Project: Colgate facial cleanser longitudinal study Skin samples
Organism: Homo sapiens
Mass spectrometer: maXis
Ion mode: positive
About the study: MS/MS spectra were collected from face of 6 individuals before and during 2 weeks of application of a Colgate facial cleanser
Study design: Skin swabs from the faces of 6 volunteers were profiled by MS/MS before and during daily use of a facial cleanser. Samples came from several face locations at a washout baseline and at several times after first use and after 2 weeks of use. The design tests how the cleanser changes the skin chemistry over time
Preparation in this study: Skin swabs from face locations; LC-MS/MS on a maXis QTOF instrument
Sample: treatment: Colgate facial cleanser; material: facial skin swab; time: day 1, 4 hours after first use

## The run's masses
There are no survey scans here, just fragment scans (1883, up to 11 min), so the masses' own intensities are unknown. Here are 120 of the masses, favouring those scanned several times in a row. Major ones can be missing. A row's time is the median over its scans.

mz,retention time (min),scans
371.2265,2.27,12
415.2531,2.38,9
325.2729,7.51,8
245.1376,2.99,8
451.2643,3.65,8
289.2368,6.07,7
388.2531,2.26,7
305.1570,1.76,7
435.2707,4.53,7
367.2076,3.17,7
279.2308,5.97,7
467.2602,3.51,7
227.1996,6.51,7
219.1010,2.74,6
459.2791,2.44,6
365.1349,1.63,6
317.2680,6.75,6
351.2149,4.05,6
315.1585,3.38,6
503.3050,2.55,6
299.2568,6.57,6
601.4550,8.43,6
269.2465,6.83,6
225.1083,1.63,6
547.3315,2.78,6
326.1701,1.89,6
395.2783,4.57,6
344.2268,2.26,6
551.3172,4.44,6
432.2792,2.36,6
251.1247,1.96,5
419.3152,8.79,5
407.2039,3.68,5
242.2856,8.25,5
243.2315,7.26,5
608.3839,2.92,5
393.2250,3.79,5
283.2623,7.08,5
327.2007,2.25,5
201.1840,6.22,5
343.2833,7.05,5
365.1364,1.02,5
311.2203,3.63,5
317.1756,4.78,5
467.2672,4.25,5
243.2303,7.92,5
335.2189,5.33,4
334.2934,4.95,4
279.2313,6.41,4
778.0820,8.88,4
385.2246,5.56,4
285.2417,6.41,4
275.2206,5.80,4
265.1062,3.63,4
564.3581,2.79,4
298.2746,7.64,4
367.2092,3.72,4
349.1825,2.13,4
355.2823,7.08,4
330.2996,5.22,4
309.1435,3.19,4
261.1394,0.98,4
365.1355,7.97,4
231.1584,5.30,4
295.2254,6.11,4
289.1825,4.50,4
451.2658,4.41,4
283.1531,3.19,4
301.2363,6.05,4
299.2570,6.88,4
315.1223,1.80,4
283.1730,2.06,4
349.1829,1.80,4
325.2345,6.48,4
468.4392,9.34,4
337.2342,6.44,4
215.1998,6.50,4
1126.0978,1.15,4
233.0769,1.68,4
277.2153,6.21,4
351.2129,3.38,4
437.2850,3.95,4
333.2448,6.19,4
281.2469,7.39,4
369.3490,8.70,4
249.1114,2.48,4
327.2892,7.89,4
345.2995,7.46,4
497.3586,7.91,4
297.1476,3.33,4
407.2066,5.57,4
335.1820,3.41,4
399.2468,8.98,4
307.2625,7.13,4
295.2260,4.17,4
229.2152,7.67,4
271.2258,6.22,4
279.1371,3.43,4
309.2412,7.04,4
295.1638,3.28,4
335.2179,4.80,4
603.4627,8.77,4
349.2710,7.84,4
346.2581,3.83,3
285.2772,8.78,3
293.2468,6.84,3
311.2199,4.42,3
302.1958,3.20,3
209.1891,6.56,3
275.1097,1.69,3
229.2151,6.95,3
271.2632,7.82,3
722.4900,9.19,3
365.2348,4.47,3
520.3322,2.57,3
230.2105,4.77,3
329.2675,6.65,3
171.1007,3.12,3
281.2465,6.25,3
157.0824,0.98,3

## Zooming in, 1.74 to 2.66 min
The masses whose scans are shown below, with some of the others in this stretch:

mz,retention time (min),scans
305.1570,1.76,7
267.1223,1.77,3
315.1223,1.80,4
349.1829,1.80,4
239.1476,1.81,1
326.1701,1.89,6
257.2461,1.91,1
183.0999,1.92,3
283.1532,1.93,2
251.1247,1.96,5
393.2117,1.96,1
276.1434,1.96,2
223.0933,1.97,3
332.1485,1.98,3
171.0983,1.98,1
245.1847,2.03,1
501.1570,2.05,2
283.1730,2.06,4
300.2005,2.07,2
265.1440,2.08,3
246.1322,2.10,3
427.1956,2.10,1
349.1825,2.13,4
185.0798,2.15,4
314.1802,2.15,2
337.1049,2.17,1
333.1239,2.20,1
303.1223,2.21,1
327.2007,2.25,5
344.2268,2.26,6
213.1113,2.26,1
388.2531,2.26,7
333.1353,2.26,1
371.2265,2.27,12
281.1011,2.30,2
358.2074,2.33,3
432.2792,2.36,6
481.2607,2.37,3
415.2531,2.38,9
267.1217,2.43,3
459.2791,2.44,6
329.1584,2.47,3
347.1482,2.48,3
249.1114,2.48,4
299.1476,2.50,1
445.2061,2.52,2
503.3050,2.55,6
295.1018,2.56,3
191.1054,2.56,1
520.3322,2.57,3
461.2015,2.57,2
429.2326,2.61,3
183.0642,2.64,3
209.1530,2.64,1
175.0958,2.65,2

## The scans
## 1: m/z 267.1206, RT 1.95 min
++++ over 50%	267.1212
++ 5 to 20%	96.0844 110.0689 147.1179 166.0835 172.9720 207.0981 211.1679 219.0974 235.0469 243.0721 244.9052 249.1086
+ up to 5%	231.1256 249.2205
Best ion formula, uncertain: C14H19O5+. This spectrum alone may not be enough to confirm it.

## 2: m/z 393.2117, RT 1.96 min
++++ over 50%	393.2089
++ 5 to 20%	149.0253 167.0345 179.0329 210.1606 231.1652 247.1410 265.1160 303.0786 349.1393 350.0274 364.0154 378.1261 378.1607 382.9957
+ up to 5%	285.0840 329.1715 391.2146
Best ion formula, uncertain: C16H34NaO9+. Another ion of the same compound would help confirm this.

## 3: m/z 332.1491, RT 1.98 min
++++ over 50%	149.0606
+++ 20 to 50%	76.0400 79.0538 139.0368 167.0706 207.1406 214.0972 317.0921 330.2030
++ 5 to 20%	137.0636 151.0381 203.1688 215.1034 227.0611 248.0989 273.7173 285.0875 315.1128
Ion formula C18H22NO5+; adduct and structure open.

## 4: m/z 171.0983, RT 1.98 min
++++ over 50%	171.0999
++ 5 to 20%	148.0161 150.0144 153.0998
Best ion formula, uncertain: C7H16NaO3+. This scan alone may not settle the call.

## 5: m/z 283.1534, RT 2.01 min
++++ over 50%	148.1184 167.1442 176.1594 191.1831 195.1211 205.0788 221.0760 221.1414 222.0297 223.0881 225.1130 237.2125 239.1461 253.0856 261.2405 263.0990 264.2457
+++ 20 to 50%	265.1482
Small ions: 167.1442 C11H19O+.

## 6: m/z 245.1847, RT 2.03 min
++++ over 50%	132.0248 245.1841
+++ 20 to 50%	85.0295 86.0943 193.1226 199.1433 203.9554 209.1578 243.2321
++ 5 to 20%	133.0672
Ion formula C12H25N2O3+; adduct and structure open. This scan alone may not settle the call. Much of the strong signal is not assigned to this ion.

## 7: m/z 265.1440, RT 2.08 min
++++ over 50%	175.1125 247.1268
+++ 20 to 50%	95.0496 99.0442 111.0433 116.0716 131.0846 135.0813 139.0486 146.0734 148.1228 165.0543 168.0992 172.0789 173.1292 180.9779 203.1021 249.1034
Small ions: 135.0813 C9H11O+, 116.0716 C5H10NO2+.

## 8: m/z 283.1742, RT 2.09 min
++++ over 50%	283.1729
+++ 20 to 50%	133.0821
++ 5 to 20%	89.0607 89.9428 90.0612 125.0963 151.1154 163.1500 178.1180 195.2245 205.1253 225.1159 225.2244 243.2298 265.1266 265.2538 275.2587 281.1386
Ion formula C12H27O7+; adduct and structure open. This scan alone may not settle the call.

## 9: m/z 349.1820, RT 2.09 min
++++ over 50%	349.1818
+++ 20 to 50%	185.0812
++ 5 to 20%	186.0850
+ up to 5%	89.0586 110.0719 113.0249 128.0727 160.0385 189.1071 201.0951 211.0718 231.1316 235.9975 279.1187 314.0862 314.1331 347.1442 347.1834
[M+Na]+ of C14H30O8, probably heptaethylene glycol, OCCOCCOCCOCCOCCOCCOCCO. Another ion of the same compound would help confirm this. (p = 0.83).
Fragment ions: 89.0586 = C4H9O2+ | 185.0812 = C9H13O4+ | 349.1818 = C14H30NaO8+ (precursor)

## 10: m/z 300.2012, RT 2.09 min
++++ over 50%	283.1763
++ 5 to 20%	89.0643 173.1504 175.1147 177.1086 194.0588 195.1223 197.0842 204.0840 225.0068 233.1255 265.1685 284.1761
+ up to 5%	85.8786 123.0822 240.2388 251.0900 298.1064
Best ion formula, uncertain: C12H30NO7+. Another ion of the same compound would help confirm this. (p = 0.54).
Fragment ions: 195.1223 = C8H19O5+ | 283.1763 = C12H27O7+ (NH3 lost)

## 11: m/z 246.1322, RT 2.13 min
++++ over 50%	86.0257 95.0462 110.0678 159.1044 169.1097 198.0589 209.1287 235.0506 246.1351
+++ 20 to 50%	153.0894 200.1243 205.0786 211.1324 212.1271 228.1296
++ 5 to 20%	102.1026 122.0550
Best ion formula, uncertain: C11H20NO5+. This scan alone may not settle the call.

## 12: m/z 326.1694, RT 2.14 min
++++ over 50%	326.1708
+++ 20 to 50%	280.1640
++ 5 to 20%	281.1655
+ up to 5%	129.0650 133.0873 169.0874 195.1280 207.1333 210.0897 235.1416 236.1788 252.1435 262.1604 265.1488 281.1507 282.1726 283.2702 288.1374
Likely formula C15H23N3O5 ([M+H]+, ion C15H24N3O5+). (p = 0.75). Likely class: Carboxylic acids and derivatives. This scan alone may not settle the call.
Candidates for C15H23N3O5 [M+H]+, with the chance of each: O=C(O)CCCCCCCC(=O)NC(Cc1cnc[nH]1)C(=O)O (in silico), p=0.14 | something else, p=0.86
Fragment ions: 129.0650 = C5H9N2O2+ | 207.1333 = C8H19N2O4+ | 210.0897 = C14H12NO+ | 280.1640 = C14H22N3O3+ (CH2O2 lost) | 281.1507 = C14H21N2O4+ (CH3NO lost) | 326.1708 = C15H24N3O5+ (precursor)

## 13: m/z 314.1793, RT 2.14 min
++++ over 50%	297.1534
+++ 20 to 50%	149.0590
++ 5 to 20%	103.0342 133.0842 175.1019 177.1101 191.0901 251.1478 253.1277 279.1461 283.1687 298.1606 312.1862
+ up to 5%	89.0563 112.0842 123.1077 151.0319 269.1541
Likely formula C12H24O8 ([M+NH4]+, ion C12H28NO8+). This scan alone may not settle the call. (p = 0.90).
Fragment ions: 149.0590 = C9H9O2+ | 251.1478 = C11H23O6+ (CH5NO2 lost) | 253.1277 = C10H21O7+ (C2H7NO lost) | 297.1534 = C12H25O8+ (NH3 lost)

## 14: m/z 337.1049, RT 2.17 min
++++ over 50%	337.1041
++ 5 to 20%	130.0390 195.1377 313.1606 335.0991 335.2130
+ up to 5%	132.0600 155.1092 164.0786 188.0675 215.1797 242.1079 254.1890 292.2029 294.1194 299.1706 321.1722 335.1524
Ion formula C18H18NaO5+; adduct and structure open. Another ion of the same compound would help confirm this.

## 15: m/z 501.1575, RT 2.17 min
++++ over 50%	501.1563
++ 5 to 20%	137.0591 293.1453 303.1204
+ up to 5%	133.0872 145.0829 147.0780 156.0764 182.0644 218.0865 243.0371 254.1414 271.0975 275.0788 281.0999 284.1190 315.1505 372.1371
Best ion formula, uncertain: C20H30NaO13+. This scan alone may not settle the call.

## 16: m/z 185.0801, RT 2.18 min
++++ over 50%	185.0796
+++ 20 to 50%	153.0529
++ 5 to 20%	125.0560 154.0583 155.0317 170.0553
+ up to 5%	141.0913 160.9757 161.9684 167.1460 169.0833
Ion formula C9H13O4+; adduct and structure open. This scan alone may not settle the call.

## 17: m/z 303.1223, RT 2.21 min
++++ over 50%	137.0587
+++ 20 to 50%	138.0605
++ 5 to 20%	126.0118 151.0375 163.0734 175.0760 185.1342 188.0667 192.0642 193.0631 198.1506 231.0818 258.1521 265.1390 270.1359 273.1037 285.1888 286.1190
Likely formula C17H18O5 ([M+H]+, ion C17H19O5+). (p = 0.82).
Fragment ions: 137.0587 = C8H9O2+ | 151.0375 = C8H7O3+ | 175.0760 = C11H11O2+ | 193.0631 = C14H9O+ | 231.0818 = C17H11O+

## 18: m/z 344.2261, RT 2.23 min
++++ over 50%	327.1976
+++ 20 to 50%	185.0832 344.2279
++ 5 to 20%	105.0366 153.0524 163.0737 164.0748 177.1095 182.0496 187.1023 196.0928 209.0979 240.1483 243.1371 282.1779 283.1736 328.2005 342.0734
Best ion formula, uncertain: C14H34NO8+. This scan alone may not settle the call.

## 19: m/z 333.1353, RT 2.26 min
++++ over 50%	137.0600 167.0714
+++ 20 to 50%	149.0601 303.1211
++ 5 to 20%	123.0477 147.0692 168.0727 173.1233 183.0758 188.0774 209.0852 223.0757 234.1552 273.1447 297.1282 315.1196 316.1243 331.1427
Ion formula C18H21O6+; adduct and structure open. This scan alone may not settle the call.

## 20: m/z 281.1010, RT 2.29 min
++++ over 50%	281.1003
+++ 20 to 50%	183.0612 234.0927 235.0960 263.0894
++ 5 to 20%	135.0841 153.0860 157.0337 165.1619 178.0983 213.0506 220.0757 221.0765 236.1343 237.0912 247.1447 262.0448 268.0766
Best ion formula, uncertain: C14H17O6+. May be an in-source fragment. Much of the strong signal is not assigned to this ion.

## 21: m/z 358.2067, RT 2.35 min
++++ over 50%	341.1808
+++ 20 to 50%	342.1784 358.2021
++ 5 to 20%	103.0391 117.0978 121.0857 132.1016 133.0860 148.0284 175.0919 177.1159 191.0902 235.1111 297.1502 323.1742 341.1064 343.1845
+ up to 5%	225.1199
Likely formula C15H27N5O5 ([M+H]+, ion C15H28N5O5+). This scan alone may not settle the call. (p = 0.77).
Candidates for C15H27N5O5 [M+H]+, with the chance of each: CC(C)=CCN(CC1CCOC1)C(=N[N+](=O)[O-])N(C)CC(N)C(=O)O, p=0.11 | something else, p=0.89
Fragment ions: 103.0391 = C4H7O3+ | 121.0857 = C5H13O3+ | 132.1016 = C6H14NO2+ | 133.0860 = C6H13O3+ | 191.0902 = C8H15O5+ | 225.1199 = C6H17N4O5+ | 341.1808 = C15H25N4O5+ (NH3 lost) | 342.1784 = C14H24N5O5+ (CH4 lost)

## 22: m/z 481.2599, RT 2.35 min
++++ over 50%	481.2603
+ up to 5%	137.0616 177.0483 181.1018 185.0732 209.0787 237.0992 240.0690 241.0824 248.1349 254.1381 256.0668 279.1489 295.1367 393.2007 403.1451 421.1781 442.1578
Best ion formula, uncertain: C20H42NaO11+. Another ion of the same compound would help confirm this.

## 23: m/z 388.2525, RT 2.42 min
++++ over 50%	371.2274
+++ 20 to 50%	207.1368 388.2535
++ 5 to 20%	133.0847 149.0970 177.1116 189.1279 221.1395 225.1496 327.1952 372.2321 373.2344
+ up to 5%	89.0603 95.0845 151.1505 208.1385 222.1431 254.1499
[M+NH4]+ of C16H34O9, probably Octaethylene glycol, OCCOCCOCCOCCOCCOCCOCCOCCO. (p = 0.81). Likely class: Organooxygen compounds.
Candidates for C16H34O9 [M+NH4]+, with the chance of each: Octaethylene glycol, OCCOCCOCCOCCOCCOCCOCCOCCO, p=0.81 | something else, p=0.19
Fragment ions: 133.0847 = C6H13O3+ | 149.0970 = C10H13O+ | 177.1116 = C8H17O4+ | 189.1279 = C13H17O+ | 207.1368 = C13H19O2+ | 225.1496 = C13H21O3+ | 371.2274 = C16H35O9+ (NH3 lost) | 388.2535 = C16H38NO9+ (precursor)

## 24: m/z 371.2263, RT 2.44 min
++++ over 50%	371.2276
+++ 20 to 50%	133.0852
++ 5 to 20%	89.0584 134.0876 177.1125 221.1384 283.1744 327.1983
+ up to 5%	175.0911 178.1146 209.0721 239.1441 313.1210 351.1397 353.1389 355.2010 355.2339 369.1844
Appears at about the same time as scan 23, and together they fit one molecule, C16H34O9, as [M+NH4]+ there and [M+H]+ here. [M+H]+ of C16H34O9, probably Octaethylene glycol, OCCOCCOCCOCCOCCOCCOCCOCCO. (p = 0.83). Likely class: Organooxygen compounds.
Candidates for C16H34O9 [M+H]+, with the chance of each: Octaethylene glycol, OCCOCCOCCOCCOCCOCCOCCOCCO, p=0.83 | something else, p=0.17
Fragment ions: 89.0584 = C4H9O2+ | 133.0852 = C6H13O3+ | 177.1125 = C8H17O4+ | 221.1384 = C10H21O5+ | 283.1744 = C12H27O7+ (C4H8O2 lost) | 327.1983 = C14H31O8+ (C2H4O lost) | 371.2276 = C16H35O9+ (precursor)

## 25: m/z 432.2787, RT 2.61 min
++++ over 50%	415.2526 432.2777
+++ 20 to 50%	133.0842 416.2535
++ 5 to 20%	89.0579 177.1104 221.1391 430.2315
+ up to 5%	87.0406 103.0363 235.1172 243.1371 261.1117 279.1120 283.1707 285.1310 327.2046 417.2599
Ion formula C18H42NO10+; adduct and structure open. Another ion of the same compound would help confirm this. (p = 0.90).
Fragment ions: 177.1104 = C8H17O4+ | 221.1391 = C10H21O5+ | 415.2526 = C18H39O10+ (NH3 lost) | 432.2777 = C18H42NO10+ (precursor)

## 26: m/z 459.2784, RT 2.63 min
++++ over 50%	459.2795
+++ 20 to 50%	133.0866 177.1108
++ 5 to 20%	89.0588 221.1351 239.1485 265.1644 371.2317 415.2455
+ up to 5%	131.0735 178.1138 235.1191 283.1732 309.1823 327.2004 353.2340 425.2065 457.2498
[M+H]+ of C20H42O11: decaethylene glycol, OCCOCCOCCOCCOCCOCCOCCOCCOCCOCCO. (p = 0.90). Likely class: Organooxygen compounds.
Candidates for C20H42O11 [M+H]+, with the chance of each: decaethylene glycol, OCCOCCOCCOCCOCCOCCOCCOCCOCCOCCO, p=0.90 | something else, p=0.10
Fragment ions: 89.0588 = C4H9O2+ | 133.0866 = C6H13O3+ | 177.1108 = C8H17O4+ | 235.1191 = C10H19O6+ | 239.1485 = C10H23O6+ | 265.1644 = C12H25O6+ | 283.1732 = C12H27O7+ | 327.2004 = C14H31O8+ | 459.2795 = C20H43O11+ (precursor)

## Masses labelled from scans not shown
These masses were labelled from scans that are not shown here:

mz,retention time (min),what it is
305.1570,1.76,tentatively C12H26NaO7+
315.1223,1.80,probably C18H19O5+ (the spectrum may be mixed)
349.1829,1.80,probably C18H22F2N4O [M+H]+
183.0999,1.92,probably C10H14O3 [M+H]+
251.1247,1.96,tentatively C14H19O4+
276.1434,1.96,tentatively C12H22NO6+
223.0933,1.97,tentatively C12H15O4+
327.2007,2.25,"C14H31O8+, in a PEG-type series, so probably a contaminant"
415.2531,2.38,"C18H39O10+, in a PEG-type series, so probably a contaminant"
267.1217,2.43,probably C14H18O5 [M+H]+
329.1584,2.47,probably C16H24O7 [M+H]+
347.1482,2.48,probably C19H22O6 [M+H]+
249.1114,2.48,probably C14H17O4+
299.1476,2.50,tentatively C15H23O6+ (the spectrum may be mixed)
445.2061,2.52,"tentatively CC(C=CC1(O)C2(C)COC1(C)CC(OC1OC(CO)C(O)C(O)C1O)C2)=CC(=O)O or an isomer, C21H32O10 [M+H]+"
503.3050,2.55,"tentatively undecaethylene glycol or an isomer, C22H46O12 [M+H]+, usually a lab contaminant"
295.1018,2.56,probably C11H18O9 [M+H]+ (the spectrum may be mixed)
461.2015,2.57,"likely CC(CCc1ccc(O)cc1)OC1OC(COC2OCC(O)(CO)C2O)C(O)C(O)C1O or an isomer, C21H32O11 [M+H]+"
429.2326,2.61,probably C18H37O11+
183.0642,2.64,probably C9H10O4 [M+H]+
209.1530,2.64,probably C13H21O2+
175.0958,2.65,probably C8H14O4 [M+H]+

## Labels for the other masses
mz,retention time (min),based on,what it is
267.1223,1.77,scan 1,tentatively C14H19O5+
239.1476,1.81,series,"probably an ethoxylated polymer, in a series 44.026 Da apart in neutral mass"
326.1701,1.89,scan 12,probably C15H23N3O5 [M+H]+
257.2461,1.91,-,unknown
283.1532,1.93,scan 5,unknown
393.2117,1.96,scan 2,tentatively C16H34NaO9+
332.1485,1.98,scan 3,probably C18H22NO5+
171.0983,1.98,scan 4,tentatively C7H16NaO3+
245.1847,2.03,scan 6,probably C12H25N2O3+ (the spectrum may be mixed)
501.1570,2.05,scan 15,tentatively C20H30NaO13+
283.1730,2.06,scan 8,"probably C12H27O7+, in a PEG-type series, so probably a contaminant"
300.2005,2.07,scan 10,tentatively C12H30NO7+
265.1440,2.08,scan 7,unknown
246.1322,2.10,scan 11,tentatively C11H20NO5+
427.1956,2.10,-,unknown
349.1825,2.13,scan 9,"likely heptaethylene glycol, C14H30O8 [M+Na]+, usually a lab contaminant"
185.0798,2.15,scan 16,probably C9H13O4+
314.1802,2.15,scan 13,probably C12H24O8 [M+NH4]+
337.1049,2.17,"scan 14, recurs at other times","probably C18H18NaO5+ (perhaps background, or a peak's tail)"
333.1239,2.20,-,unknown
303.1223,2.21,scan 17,probably C17H18O5 [M+H]+
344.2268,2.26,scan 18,tentatively C14H34NO8+
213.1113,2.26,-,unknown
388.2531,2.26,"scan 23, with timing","probably [M+NH4]+ of the molecule that gives 371.2265 (likely Octaethylene glycol), usually a lab contaminant"
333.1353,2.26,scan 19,probably C18H21O6+
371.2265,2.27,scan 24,"likely Octaethylene glycol, C16H34O9 [M+H]+, usually a lab contaminant"
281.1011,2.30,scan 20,tentatively C14H17O6+ (the spectrum may be mixed)
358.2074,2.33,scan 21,probably C15H27N5O5 [M+H]+
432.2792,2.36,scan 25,probably C18H42NO10+
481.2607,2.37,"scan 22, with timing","probably [M+Na]+ of the molecule that gives 459.2791 (decaethylene glycol), usually a lab contaminant"
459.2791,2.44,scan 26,"decaethylene glycol, C20H42O11 [M+H]+, usually a lab contaminant"
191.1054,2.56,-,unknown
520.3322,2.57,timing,"probably [M+NH4]+ of the molecule that gives 503.3050 (tentatively undecaethylene glycol or an isomer), usually a lab contaminant"

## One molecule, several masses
- At 2.27 min, 2 masses probably come from one molecule, likely Octaethylene glycol (C16H34O9), usually a lab contaminant: 371.2265 [M+H]+ and 388.2531 [M+NH4]+.
- At 2.44 min, 2 masses probably come from one molecule, decaethylene glycol (C20H42O11), usually a lab contaminant: 459.2791 [M+H]+ and 481.2607 [M+Na]+.
- At 2.55 min, 2 masses probably come from one molecule, tentatively undecaethylene glycol or an isomer (C22H46O12), usually a lab contaminant: 503.3050 [M+H]+ and 520.3322 [M+NH4]+.